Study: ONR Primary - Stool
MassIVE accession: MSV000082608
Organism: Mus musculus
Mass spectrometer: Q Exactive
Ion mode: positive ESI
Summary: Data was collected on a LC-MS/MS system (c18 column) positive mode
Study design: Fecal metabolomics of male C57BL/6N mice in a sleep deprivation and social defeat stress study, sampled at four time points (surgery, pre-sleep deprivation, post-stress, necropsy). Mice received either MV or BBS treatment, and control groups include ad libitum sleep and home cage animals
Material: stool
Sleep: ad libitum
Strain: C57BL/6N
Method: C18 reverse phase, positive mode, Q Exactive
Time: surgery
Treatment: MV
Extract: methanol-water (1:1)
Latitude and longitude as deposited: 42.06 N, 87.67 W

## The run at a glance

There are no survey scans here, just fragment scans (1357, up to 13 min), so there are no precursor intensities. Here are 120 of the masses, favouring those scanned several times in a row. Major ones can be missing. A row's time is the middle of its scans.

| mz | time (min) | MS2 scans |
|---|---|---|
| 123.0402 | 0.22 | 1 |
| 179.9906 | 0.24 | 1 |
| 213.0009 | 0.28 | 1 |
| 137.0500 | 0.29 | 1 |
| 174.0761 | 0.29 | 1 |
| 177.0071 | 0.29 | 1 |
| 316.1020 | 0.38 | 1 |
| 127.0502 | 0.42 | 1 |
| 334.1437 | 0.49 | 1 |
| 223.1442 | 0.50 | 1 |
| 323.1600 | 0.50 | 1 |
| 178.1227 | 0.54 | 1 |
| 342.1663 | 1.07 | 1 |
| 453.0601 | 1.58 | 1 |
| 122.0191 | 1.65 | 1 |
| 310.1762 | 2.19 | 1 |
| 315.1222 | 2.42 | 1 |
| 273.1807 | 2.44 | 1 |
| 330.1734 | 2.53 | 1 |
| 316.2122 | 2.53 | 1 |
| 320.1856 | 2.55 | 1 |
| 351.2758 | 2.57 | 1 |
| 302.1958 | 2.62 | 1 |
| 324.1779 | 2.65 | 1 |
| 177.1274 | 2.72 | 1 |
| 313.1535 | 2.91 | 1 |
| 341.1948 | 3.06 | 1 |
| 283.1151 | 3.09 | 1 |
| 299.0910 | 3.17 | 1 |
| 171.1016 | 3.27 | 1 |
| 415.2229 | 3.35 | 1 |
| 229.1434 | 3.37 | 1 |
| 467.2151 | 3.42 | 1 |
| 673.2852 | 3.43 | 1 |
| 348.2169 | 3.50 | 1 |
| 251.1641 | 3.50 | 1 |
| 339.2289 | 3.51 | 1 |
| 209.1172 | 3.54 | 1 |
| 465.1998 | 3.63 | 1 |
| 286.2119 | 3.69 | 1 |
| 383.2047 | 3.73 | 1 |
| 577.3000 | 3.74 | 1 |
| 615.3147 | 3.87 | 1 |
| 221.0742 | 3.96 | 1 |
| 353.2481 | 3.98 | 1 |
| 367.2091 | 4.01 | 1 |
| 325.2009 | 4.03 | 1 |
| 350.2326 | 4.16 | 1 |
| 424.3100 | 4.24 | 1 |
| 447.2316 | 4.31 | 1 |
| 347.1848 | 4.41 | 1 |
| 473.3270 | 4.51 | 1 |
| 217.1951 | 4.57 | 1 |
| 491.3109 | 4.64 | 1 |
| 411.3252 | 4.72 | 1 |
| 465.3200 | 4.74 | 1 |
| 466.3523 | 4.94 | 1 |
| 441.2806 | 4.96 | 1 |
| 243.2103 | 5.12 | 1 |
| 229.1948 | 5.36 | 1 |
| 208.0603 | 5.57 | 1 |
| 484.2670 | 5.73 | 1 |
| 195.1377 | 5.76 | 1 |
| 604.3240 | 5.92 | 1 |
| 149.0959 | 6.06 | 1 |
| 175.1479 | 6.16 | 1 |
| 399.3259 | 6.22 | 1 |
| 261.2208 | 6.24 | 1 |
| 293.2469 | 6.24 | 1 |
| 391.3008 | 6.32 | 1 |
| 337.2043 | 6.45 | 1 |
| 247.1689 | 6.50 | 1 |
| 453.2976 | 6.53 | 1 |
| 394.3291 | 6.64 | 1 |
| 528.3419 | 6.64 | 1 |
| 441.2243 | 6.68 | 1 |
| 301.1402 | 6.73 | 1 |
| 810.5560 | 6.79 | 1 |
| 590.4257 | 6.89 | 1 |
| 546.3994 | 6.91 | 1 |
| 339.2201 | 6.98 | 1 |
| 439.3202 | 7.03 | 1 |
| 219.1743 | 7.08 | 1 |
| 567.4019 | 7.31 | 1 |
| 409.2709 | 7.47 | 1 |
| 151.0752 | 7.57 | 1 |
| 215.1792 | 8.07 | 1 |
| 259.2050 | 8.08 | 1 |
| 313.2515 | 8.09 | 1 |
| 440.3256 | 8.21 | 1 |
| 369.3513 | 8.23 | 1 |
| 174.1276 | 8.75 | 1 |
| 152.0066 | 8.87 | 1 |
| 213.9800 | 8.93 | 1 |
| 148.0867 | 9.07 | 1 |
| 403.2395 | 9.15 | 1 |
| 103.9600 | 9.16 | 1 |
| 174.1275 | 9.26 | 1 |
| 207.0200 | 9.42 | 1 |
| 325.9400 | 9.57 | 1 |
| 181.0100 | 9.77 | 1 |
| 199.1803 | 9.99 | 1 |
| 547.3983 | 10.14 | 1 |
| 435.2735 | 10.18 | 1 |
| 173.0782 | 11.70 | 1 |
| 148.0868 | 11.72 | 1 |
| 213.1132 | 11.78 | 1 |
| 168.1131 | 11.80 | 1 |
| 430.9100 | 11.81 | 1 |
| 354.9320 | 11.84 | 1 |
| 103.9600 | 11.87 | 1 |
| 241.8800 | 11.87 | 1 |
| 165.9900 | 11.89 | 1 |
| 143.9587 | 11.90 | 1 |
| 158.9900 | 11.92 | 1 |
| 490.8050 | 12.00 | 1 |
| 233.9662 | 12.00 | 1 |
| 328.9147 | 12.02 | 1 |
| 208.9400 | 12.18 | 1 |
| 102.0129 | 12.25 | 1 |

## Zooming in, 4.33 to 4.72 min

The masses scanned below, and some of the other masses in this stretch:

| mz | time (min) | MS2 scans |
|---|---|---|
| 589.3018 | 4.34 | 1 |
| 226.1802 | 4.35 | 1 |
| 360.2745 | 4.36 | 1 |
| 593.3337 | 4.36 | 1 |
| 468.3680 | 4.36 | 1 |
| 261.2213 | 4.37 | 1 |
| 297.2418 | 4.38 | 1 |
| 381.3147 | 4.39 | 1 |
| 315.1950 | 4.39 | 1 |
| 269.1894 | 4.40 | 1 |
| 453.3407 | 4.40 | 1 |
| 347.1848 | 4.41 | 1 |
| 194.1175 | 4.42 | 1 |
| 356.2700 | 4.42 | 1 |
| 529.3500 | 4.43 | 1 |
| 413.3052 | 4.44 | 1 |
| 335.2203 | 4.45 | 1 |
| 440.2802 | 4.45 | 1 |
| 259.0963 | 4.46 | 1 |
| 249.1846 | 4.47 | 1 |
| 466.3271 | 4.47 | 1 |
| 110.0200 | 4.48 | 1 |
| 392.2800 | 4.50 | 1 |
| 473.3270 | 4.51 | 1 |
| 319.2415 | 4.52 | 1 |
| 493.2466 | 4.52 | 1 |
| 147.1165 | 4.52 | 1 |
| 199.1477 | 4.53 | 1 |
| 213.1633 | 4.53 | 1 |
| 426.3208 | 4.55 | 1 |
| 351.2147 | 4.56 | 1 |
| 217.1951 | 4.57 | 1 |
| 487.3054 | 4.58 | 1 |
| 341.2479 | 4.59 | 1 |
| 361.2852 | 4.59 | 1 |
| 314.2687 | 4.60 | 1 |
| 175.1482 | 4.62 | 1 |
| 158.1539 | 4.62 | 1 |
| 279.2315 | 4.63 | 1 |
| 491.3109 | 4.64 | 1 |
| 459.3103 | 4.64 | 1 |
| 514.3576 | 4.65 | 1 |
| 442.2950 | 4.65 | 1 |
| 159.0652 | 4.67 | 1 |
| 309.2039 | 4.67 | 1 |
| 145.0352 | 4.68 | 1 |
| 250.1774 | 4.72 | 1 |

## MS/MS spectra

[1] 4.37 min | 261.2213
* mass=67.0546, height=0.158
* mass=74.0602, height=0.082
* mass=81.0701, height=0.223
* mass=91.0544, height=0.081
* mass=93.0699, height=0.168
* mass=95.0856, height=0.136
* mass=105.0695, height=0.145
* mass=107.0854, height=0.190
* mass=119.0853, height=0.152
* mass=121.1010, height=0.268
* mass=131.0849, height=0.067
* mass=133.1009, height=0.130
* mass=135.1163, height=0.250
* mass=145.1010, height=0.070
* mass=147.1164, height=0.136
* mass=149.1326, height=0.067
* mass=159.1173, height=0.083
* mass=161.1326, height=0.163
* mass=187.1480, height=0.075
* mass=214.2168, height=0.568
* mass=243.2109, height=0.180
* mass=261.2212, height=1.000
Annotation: Ion formula C18H29O+; adduct and structure open.
Fragment ions: m/z 67.0546 C5H7+; m/z 81.0701 C6H9+; m/z 91.0544 C7H7+; m/z 93.0699 C7H9+; m/z 95.0856 C7H11+; m/z 105.0695 C8H9+; m/z 107.0854 C8H11+; m/z 119.0853 C9H11+; m/z 121.1010 C9H13+; m/z 131.0849 C10H11+; m/z 133.1009 C10H13+; m/z 135.1163 C10H15+; m/z 145.1010 C11H13+; m/z 147.1164 C11H15+; m/z 149.1326 C11H17+; m/z 159.1173 C12H15+; m/z 161.1326 C12H17+; m/z 187.1480 C14H19+ (loss of C4H10O); m/z 243.2109 C18H27+ (loss of H2O); m/z 261.2212 C18H29O+ precursor

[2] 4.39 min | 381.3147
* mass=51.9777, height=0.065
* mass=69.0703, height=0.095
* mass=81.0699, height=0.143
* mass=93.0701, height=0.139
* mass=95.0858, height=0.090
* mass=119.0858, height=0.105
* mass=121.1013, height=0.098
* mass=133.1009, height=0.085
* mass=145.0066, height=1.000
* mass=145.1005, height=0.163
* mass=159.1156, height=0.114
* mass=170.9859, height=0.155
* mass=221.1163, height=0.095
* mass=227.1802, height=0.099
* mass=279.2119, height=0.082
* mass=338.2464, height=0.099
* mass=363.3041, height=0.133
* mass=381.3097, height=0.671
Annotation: Mass differences fit H2O to 363.3041. Fragments with one fitting formula: 133.1009 C10H13+, 121.1013 C9H13+, 119.0858 C9H11+, 95.0858 C7H11+, 93.0701 C7H9+, 81.0699 C6H9+, 69.0703 C5H9+.

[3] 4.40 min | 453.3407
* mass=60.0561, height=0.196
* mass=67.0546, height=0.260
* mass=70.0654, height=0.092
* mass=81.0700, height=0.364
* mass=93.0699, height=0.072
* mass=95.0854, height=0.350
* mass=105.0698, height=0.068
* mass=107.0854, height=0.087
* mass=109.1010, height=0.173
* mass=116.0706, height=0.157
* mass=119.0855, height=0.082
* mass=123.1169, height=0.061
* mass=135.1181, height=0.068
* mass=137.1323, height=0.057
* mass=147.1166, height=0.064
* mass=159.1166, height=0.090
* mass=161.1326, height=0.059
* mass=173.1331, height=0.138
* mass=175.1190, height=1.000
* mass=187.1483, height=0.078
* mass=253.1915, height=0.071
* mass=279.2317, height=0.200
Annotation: Fragments with one fitting formula: 173.1331 C13H17+, 161.1326 C12H17+, 159.1166 C12H15+, 147.1166 C11H15+, 137.1323 C10H17+, 123.1169 C9H15+, 119.0855 C9H11+, 116.0706 C5H10NO2+, 109.1010 C8H13+, 107.0854 C8H11+, 105.0698 C8H9+, 95.0854 C7H11+, 93.0699 C7H9+, 81.0700 C6H9+, 70.0654 C4H8N+, 67.0546 C5H7+.

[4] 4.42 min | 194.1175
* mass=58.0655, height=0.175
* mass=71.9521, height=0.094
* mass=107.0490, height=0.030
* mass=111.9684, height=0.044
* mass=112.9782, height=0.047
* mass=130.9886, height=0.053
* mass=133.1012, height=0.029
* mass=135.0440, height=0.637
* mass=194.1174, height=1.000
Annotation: Ion C11H16NO2+, likely [M]+ of C11H16NO2; structure open.
Structure candidates for C11H16NO2 [M]+, most likely first: (4-carboxyphenyl)methyl-trimethylazanium, C[N+](C)(C)Cc1ccc(C(=O)O)cc1 48%; (3-carboxyphenyl)methyl-trimethylazanium, C[N+](C)(C)Cc1cccc(C(=O)O)c1 3%; other 49%
Fragment ions: m/z 58.0655 C3H8N+; m/z 107.0490 C7H7O+ (loss of C4H9NO); m/z 133.1012 C10H13+ (loss of CH3NO2); m/z 135.0440 C8H7O2+ (loss of C3H9N); m/z 194.1174 C11H16NO2+ precursor

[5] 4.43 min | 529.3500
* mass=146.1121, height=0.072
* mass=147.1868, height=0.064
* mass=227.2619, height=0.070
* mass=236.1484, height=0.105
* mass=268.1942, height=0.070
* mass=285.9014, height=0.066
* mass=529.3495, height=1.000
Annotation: Ion formula C30H50NaO6+; adduct and structure open. Another ion of the same compound would help confirm this.

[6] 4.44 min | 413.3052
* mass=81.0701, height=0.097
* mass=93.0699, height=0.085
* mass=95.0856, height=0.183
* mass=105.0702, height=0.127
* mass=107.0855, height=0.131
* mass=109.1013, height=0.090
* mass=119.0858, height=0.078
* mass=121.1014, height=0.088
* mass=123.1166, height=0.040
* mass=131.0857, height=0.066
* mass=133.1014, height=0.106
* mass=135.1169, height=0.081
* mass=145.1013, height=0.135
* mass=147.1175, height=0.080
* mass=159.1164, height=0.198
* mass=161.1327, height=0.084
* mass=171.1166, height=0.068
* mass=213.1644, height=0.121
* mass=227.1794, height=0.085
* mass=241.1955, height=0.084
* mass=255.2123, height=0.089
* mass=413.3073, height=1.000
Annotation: Fragments with one fitting formula: 171.1166 C13H15+, 161.1327 C12H17+, 159.1164 C12H15+, 145.1013 C11H13+, 135.1169 C10H15+, 133.1014 C10H13+, 131.0857 C10H11+, 123.1166 C9H15+, 121.1014 C9H13+, 119.0858 C9H11+, 109.1013 C8H13+, 107.0855 C8H11+, 105.0702 C8H9+, 95.0856 C7H11+, 93.0699 C7H9+, 81.0701 C6H9+.

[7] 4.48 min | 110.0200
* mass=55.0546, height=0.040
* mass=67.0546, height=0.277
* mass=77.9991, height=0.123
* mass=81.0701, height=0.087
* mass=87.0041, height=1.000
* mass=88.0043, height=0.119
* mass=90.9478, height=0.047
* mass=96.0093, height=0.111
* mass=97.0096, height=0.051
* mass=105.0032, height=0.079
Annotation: No annotation.

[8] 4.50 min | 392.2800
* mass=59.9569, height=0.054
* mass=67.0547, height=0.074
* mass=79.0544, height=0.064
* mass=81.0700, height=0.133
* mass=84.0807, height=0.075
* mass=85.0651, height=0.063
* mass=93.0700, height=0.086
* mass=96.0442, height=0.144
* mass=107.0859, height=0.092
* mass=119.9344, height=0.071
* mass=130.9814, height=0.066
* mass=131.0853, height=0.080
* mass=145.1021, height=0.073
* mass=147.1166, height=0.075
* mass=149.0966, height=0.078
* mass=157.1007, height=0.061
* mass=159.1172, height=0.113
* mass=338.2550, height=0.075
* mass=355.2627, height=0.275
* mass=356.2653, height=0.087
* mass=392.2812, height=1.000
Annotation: Ion formula C23H38NO4+; adduct and structure open.
Structure candidates for C23H34O4 [M+NH4]+, most likely first: Digitoxigenin, CC12CCC(O)CC1CCC1C2CCC2(C)C(C3=CC(=O)OC3)CCC12O 9%; 21-acetoxypregnenolone, CC(=O)OCC(=O)C1CCC2C3CC=C4CC(O)CCC4(C)C3CCC12C 3%; other 88%
Fragment ions: m/z 67.0547 C5H7+; m/z 79.0544 C6H7+; m/z 81.0700 C6H9+; m/z 84.0807 C5H10N+; m/z 85.0651 C5H9O+; m/z 93.0700 C7H9+; m/z 96.0442 C5H6NO+; m/z 107.0859 C8H11+; m/z 131.0853 C10H11+; m/z 145.1021 C11H13+; m/z 147.1166 C11H15+; m/z 149.0966 C10H13O+; m/z 157.1007 C12H13+; m/z 159.1172 C12H15+; m/z 392.2812 C23H38NO4+ precursor

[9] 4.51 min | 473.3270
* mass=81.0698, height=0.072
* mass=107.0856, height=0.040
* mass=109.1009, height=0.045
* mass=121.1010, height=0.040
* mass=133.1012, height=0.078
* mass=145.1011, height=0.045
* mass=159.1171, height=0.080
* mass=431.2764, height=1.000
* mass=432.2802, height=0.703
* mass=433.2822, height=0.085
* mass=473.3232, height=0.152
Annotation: Ion formula probably C29H45O5+. A better scan would help confirm this.

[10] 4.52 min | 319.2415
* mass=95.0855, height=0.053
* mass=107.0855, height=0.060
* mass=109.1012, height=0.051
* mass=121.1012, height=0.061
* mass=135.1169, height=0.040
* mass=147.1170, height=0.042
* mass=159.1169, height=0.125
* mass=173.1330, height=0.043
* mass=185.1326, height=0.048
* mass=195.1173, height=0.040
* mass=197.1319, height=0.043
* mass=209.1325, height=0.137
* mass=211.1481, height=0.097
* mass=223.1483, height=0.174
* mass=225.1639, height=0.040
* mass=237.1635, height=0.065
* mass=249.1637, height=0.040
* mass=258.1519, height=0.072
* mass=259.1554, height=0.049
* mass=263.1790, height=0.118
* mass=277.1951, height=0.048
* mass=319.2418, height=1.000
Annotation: Ion formula probably C24H31+.
Fragment ions: m/z 95.0855 C7H11+; m/z 107.0855 C8H11+; m/z 109.1012 C8H13+; m/z 121.1012 C9H13+; m/z 135.1169 C10H15+; m/z 147.1170 C11H15+; m/z 159.1169 C12H15+; m/z 173.1330 C13H17+; m/z 185.1326 C14H17+; m/z 195.1173 C15H15+; m/z 197.1319 C15H17+; m/z 209.1325 C16H17+; m/z 211.1481 C16H19+; m/z 223.1483 C17H19+ (loss of C7H12); m/z 225.1639 C17H21+ (loss of C7H10); m/z 237.1635 C18H21+ (loss of C6H10); m/z 249.1637 C19H21+ (loss of C5H10); m/z 263.1790 C20H23+ (loss of C4H8); m/z 277.1951 C21H25+ (loss of C3H6); m/z 319.2418 C24H31+ precursor

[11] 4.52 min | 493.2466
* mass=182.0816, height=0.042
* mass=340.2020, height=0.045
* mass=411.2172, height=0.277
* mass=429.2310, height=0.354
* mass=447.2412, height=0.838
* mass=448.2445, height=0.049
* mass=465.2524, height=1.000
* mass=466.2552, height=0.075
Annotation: Mass differences fit CO to 465.2524, CH2O2 to 447.2412, CH2O2 + H2O to 429.2310.

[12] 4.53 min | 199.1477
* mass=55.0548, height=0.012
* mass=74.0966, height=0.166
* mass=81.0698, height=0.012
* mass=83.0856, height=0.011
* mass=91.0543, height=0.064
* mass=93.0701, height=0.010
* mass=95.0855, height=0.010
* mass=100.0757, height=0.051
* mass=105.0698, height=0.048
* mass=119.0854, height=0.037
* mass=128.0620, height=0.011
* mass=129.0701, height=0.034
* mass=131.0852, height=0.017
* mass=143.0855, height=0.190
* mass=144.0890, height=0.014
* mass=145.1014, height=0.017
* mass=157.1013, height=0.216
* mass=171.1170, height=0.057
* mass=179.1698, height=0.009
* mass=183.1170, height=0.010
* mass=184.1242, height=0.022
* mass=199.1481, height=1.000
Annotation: Ion formula probably C15H19+.
Fragment ions: m/z 55.0548 C4H7+; m/z 81.0698 C6H9+; m/z 83.0856 C6H11+; m/z 91.0543 C7H7+; m/z 93.0701 C7H9+; m/z 95.0855 C7H11+; m/z 105.0698 C8H9+ (loss of C7H10); m/z 119.0854 C9H11+ (loss of C6H8); m/z 129.0701 C10H9+ (loss of C5H10); m/z 131.0852 C10H11+ (loss of C5H8); m/z 143.0855 C11H11+ (loss of C4H8); m/z 145.1014 C11H13+ (loss of C4H6); m/z 157.1013 C12H13+ (loss of C3H6); m/z 171.1170 C13H15+ (loss of C2H4); m/z 183.1170 C14H15+ (loss of CH4); m/z 184.1242 C14H16+•; m/z 199.1481 C15H19+ precursor

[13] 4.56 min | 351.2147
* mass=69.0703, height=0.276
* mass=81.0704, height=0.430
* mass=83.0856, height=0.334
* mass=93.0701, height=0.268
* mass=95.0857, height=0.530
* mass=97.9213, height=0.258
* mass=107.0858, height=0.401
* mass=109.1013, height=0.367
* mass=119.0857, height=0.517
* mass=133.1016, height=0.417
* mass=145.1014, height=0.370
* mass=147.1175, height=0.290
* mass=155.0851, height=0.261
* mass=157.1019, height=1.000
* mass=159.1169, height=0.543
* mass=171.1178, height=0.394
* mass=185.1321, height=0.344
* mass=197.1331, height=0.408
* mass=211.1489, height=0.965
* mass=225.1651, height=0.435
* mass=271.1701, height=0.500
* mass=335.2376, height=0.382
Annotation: Ion formula probably C20H31O5+.
Fragment ions: m/z 69.0703 C5H9+; m/z 81.0704 C6H9+; m/z 83.0856 C6H11+; m/z 93.0701 C7H9+; m/z 95.0857 C7H11+; m/z 107.0858 C8H11+; m/z 109.1013 C8H13+; m/z 119.0857 C9H11+; m/z 133.1016 C10H13+; m/z 145.1014 C11H13+; m/z 147.1175 C11H15+; m/z 155.0851 C12H11+; m/z 157.1019 C12H13+; m/z 159.1169 C12H15+; m/z 185.1321 C14H17+; m/z 271.1701 C18H23O2+

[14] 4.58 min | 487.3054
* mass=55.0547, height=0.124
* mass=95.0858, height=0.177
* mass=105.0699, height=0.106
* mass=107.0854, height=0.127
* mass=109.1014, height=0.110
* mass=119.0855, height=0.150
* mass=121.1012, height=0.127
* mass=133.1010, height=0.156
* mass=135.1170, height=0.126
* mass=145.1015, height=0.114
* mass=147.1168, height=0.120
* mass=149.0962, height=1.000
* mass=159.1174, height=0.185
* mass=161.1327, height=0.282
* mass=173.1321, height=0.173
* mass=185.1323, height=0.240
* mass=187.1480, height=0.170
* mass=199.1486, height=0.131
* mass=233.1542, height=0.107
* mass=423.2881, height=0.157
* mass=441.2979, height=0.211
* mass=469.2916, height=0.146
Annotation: Ion formula C29H43O6+; adduct and structure open.
Fragment ions: m/z 55.0547 C4H7+; m/z 95.0858 C7H11+; m/z 105.0699 C8H9+; m/z 107.0854 C8H11+; m/z 109.1014 C8H13+; m/z 119.0855 C9H11+; m/z 121.1012 C9H13+; m/z 133.1010 C10H13+; m/z 135.1170 C10H15+; m/z 145.1015 C11H13+; m/z 147.1168 C11H15+; m/z 149.0962 C10H13O+; m/z 159.1174 C12H15+; m/z 161.1327 C12H17+; m/z 173.1321 C13H17+; m/z 185.1323 C14H17+; m/z 187.1480 C14H19+; m/z 199.1486 C15H19+; m/z 233.1542 C15H21O2+; m/z 423.2881 C28H39O3+ (loss of CH2O2 + H2O)

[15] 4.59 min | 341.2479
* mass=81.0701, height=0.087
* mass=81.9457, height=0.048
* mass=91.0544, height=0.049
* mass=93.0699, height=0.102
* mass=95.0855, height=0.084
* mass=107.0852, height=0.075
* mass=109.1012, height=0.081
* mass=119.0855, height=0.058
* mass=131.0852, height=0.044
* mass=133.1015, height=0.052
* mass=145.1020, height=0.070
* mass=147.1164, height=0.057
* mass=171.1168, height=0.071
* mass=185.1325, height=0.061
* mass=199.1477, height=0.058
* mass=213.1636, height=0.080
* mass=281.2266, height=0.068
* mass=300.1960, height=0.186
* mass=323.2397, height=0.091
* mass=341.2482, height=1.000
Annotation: Ion formula probably C23H33O2+.
Structure candidates for C23H36O4 [M+H-2H2O]+, most likely first: Nor-3k, 7a-COOH, CC(CC(=O)O)C1CCC2C3C(O)CC4CC(=O)CCC4(C)C3CCC12C 27%; CC(CC(=O)O)C1CCC2C3CC(O)C4CC(=O)CCC4(C)C3CCC12C 11%; CC(=O)C1C(CC(=O)O)CC2C3CCC4CC(O)CCC4(C)C3CCC21C 3%; CC(CC(=O)O)C1CCC2C3CCC4CC(=O)CCC4(C)C3CC(O)C12C (in silico) 3%; other 56%
Fragment ions: m/z 81.0701 C6H9+; m/z 91.0544 C7H7+; m/z 93.0699 C7H9+; m/z 95.0855 C7H11+; m/z 107.0852 C8H11+; m/z 109.1012 C8H13+; m/z 119.0855 C9H11+; m/z 131.0852 C10H11+; m/z 133.1015 C10H13+; m/z 145.1020 C11H13+; m/z 147.1164 C11H15+; m/z 171.1168 C13H15+; m/z 185.1325 C14H17+; m/z 199.1477 C15H19+; m/z 213.1636 C16H21+; m/z 281.2266 C21H29+ (loss of C2H4O2); m/z 341.2482 C23H33O2+ precursor

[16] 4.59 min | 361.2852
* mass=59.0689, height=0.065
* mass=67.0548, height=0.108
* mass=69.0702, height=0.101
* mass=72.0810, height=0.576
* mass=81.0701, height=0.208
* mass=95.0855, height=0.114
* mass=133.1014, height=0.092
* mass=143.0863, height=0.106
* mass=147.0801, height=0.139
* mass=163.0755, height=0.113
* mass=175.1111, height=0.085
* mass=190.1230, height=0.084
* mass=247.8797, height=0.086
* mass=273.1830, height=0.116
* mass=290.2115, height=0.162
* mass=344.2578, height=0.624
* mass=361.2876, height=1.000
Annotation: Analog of putrescine-C11:0 (CCCCCCCCCCC(=O)NCCCCN); mass difference +104.0262, +C7H4O. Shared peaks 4, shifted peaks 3. Formula C22H36N2O2, [M+H]+. The formula is firmer than the structure.
Fragment ions: m/z 69.0702 C5H9+; m/z 72.0810 C4H10N+; m/z 81.0701 C6H9+; m/z 95.0855 C7H11+; m/z 290.2115 C18H28NO2+ (loss of C4H9N); m/z 344.2578 C22H34NO2+ (loss of NH3); m/z 361.2876 C22H37N2O2+ precursor

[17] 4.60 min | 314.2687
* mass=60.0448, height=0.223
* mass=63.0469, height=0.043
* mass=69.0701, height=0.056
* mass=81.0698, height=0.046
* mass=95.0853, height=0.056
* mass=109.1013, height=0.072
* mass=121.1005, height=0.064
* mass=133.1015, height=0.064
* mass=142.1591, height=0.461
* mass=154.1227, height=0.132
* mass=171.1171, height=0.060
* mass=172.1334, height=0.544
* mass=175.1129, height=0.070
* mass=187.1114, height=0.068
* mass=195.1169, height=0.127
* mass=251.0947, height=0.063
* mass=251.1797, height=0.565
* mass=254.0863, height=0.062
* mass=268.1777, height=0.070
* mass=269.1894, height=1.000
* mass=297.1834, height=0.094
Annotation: Ion formula C18H36NO3+; adduct and structure open. A better scan would help confirm this. Some main peaks are unassigned, so the spectrum may be mixed.

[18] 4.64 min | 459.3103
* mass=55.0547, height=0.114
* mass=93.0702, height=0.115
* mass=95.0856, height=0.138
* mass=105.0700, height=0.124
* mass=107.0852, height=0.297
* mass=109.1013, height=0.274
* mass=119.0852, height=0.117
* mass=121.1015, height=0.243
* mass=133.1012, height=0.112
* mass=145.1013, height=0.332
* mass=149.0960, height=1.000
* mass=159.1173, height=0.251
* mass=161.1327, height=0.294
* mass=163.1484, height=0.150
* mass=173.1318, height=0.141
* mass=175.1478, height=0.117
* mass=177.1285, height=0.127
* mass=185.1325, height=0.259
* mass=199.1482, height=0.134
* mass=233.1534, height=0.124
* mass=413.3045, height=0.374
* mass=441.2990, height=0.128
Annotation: Ion formula C28H43O5+; adduct and structure open.
Fragment ions: m/z 55.0547 C4H7+; m/z 93.0702 C7H9+; m/z 95.0856 C7H11+; m/z 105.0700 C8H9+; m/z 107.0852 C8H11+; m/z 109.1013 C8H13+; m/z 119.0852 C9H11+; m/z 121.1015 C9H13+; m/z 133.1012 C10H13+; m/z 145.1013 C11H13+; m/z 149.0960 C10H13O+; m/z 159.1173 C12H15+; m/z 161.1327 C12H17+; m/z 163.1484 C12H19+; m/z 173.1318 C13H17+; m/z 175.1478 C13H19+; m/z 185.1325 C14H17+; m/z 199.1482 C15H19+; m/z 233.1534 C15H21O2+; m/z 413.3045 C27H41O3+ (loss of CH2O2); m/z 441.2990 C28H41O4+ (loss of H2O)

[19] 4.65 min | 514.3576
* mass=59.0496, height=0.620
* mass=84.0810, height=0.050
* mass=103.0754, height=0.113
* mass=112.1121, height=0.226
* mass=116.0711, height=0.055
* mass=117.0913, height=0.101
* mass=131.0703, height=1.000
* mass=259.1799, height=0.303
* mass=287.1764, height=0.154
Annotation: Ion formula probably C24H52NO10+.
Fragment ions: m/z 59.0496 C3H7O+; m/z 103.0754 C5H11O2+; m/z 117.0913 C6H13O2+; m/z 131.0703 C6H11O3+

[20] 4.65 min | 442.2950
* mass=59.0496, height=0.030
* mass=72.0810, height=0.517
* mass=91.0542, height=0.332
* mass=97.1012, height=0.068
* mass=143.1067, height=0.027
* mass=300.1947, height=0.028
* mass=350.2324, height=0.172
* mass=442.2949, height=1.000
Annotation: Ion formula probably C27H40NO4+.
Structure candidates for C27H40NO4 [M]+, most likely first: CC(C)(CC(C)(C)c1ccc(OCCOCC[N+](C)(C)Cc2ccccc2)cc1)C(=O)O (in silico) 12%; other 88%
Fragment ions: m/z 59.0496 C3H7O+; m/z 72.0810 C4H10N+; m/z 91.0542 C7H7+; m/z 97.1012 C7H13+; m/z 143.1067 C8H15O2+; m/z 300.1947 C19H26NO2+; m/z 350.2324 C20H32NO4+ (loss of C7H8); m/z 442.2949 C27H40NO4+ precursor

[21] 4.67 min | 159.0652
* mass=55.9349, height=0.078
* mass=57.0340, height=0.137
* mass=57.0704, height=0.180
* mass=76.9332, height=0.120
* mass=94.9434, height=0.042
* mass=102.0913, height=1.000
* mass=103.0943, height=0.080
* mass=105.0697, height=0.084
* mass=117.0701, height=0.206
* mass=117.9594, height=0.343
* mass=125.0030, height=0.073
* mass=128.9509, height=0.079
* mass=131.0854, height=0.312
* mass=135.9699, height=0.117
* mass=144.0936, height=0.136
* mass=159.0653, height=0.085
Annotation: Ion formula probably C7H11O4+. A better scan would help confirm this.

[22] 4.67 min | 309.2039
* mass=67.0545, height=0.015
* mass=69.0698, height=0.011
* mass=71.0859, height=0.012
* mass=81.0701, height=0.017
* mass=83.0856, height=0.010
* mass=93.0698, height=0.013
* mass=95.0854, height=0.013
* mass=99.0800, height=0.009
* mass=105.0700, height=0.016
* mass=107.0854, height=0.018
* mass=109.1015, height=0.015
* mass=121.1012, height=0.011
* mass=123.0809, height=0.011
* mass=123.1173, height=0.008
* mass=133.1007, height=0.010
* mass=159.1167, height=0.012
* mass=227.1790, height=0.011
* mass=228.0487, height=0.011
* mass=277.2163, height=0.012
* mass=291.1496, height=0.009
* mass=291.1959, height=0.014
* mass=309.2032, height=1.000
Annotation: Ion formula probably C16H30NaO4+. A better scan would help confirm this.
Fragment ions: m/z 67.0545 C5H7+; m/z 69.0698 C5H9+; m/z 71.0859 C5H11+; m/z 81.0701 C6H9+; m/z 83.0856 C6H11+; m/z 93.0698 C7H9+; m/z 95.0854 C7H11+; m/z 99.0800 C6H11O+; m/z 105.0700 C8H9+; m/z 107.0854 C8H11+; m/z 109.1015 C8H13+; m/z 121.1012 C9H13+; m/z 123.0809 C8H11O+; m/z 123.1173 C9H15+; m/z 133.1007 C10H13+; m/z 159.1167 C12H15+; m/z 309.2032 C16H30NaO4+ precursor

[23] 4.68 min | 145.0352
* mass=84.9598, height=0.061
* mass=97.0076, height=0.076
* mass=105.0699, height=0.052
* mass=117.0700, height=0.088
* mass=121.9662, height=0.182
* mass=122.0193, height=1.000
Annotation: Unknown.

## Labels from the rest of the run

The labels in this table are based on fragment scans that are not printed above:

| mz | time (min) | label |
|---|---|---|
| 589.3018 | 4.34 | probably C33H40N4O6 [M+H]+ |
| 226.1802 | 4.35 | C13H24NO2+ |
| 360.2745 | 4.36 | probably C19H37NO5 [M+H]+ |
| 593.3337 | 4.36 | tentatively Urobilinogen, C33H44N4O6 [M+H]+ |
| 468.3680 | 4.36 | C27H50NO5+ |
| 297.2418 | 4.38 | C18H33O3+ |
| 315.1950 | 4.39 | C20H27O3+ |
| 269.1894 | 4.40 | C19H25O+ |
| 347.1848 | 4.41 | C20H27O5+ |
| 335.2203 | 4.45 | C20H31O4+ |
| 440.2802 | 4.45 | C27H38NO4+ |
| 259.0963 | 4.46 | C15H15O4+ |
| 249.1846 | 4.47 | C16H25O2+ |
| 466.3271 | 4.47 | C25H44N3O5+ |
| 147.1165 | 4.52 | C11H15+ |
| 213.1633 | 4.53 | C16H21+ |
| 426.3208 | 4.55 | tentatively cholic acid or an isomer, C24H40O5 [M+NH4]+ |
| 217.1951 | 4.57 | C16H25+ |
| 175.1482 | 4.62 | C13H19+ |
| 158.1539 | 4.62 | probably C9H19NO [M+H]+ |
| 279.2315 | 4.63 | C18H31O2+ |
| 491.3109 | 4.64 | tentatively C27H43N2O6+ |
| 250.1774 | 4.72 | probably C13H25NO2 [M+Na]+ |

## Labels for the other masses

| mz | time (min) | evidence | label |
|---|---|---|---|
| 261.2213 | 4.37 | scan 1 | C18H29O+ |
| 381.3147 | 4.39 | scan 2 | unlabelled |
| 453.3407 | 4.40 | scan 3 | unlabelled |
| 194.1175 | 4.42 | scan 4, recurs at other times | probably C11H16NO2 [M]+ (perhaps background, or a peak's tail) |
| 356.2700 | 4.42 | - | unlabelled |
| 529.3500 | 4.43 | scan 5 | probably C30H50NaO6+ |
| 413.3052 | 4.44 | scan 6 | unlabelled |
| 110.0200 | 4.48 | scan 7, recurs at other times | unlabelled (perhaps background, or a peak's tail) |
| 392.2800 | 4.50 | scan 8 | C23H38NO4+ |
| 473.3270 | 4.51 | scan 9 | tentatively C29H45O5+ |
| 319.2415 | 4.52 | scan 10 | tentatively C24H31+ |
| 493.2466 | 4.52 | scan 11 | unlabelled |
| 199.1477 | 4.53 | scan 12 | tentatively C15H19+ |
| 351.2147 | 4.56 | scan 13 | tentatively C20H31O5+ |
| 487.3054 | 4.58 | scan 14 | C29H43O6+ |
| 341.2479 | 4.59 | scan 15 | tentatively C23H33O2+ |
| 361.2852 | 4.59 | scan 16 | probably C22H36N2O2 [M+H]+ |
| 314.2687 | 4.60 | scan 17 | probably C18H36NO3+ (the spectrum may be mixed) |
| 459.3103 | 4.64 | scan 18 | C28H43O5+ |
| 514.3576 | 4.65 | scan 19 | tentatively C24H52NO10+ |
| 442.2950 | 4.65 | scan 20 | tentatively C27H40NO4+ |
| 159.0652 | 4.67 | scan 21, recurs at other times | tentatively C7H11O4+ (perhaps background, or a peak's tail) |
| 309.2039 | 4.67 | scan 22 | tentatively C16H30NaO4+ |
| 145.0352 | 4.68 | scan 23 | unlabelled |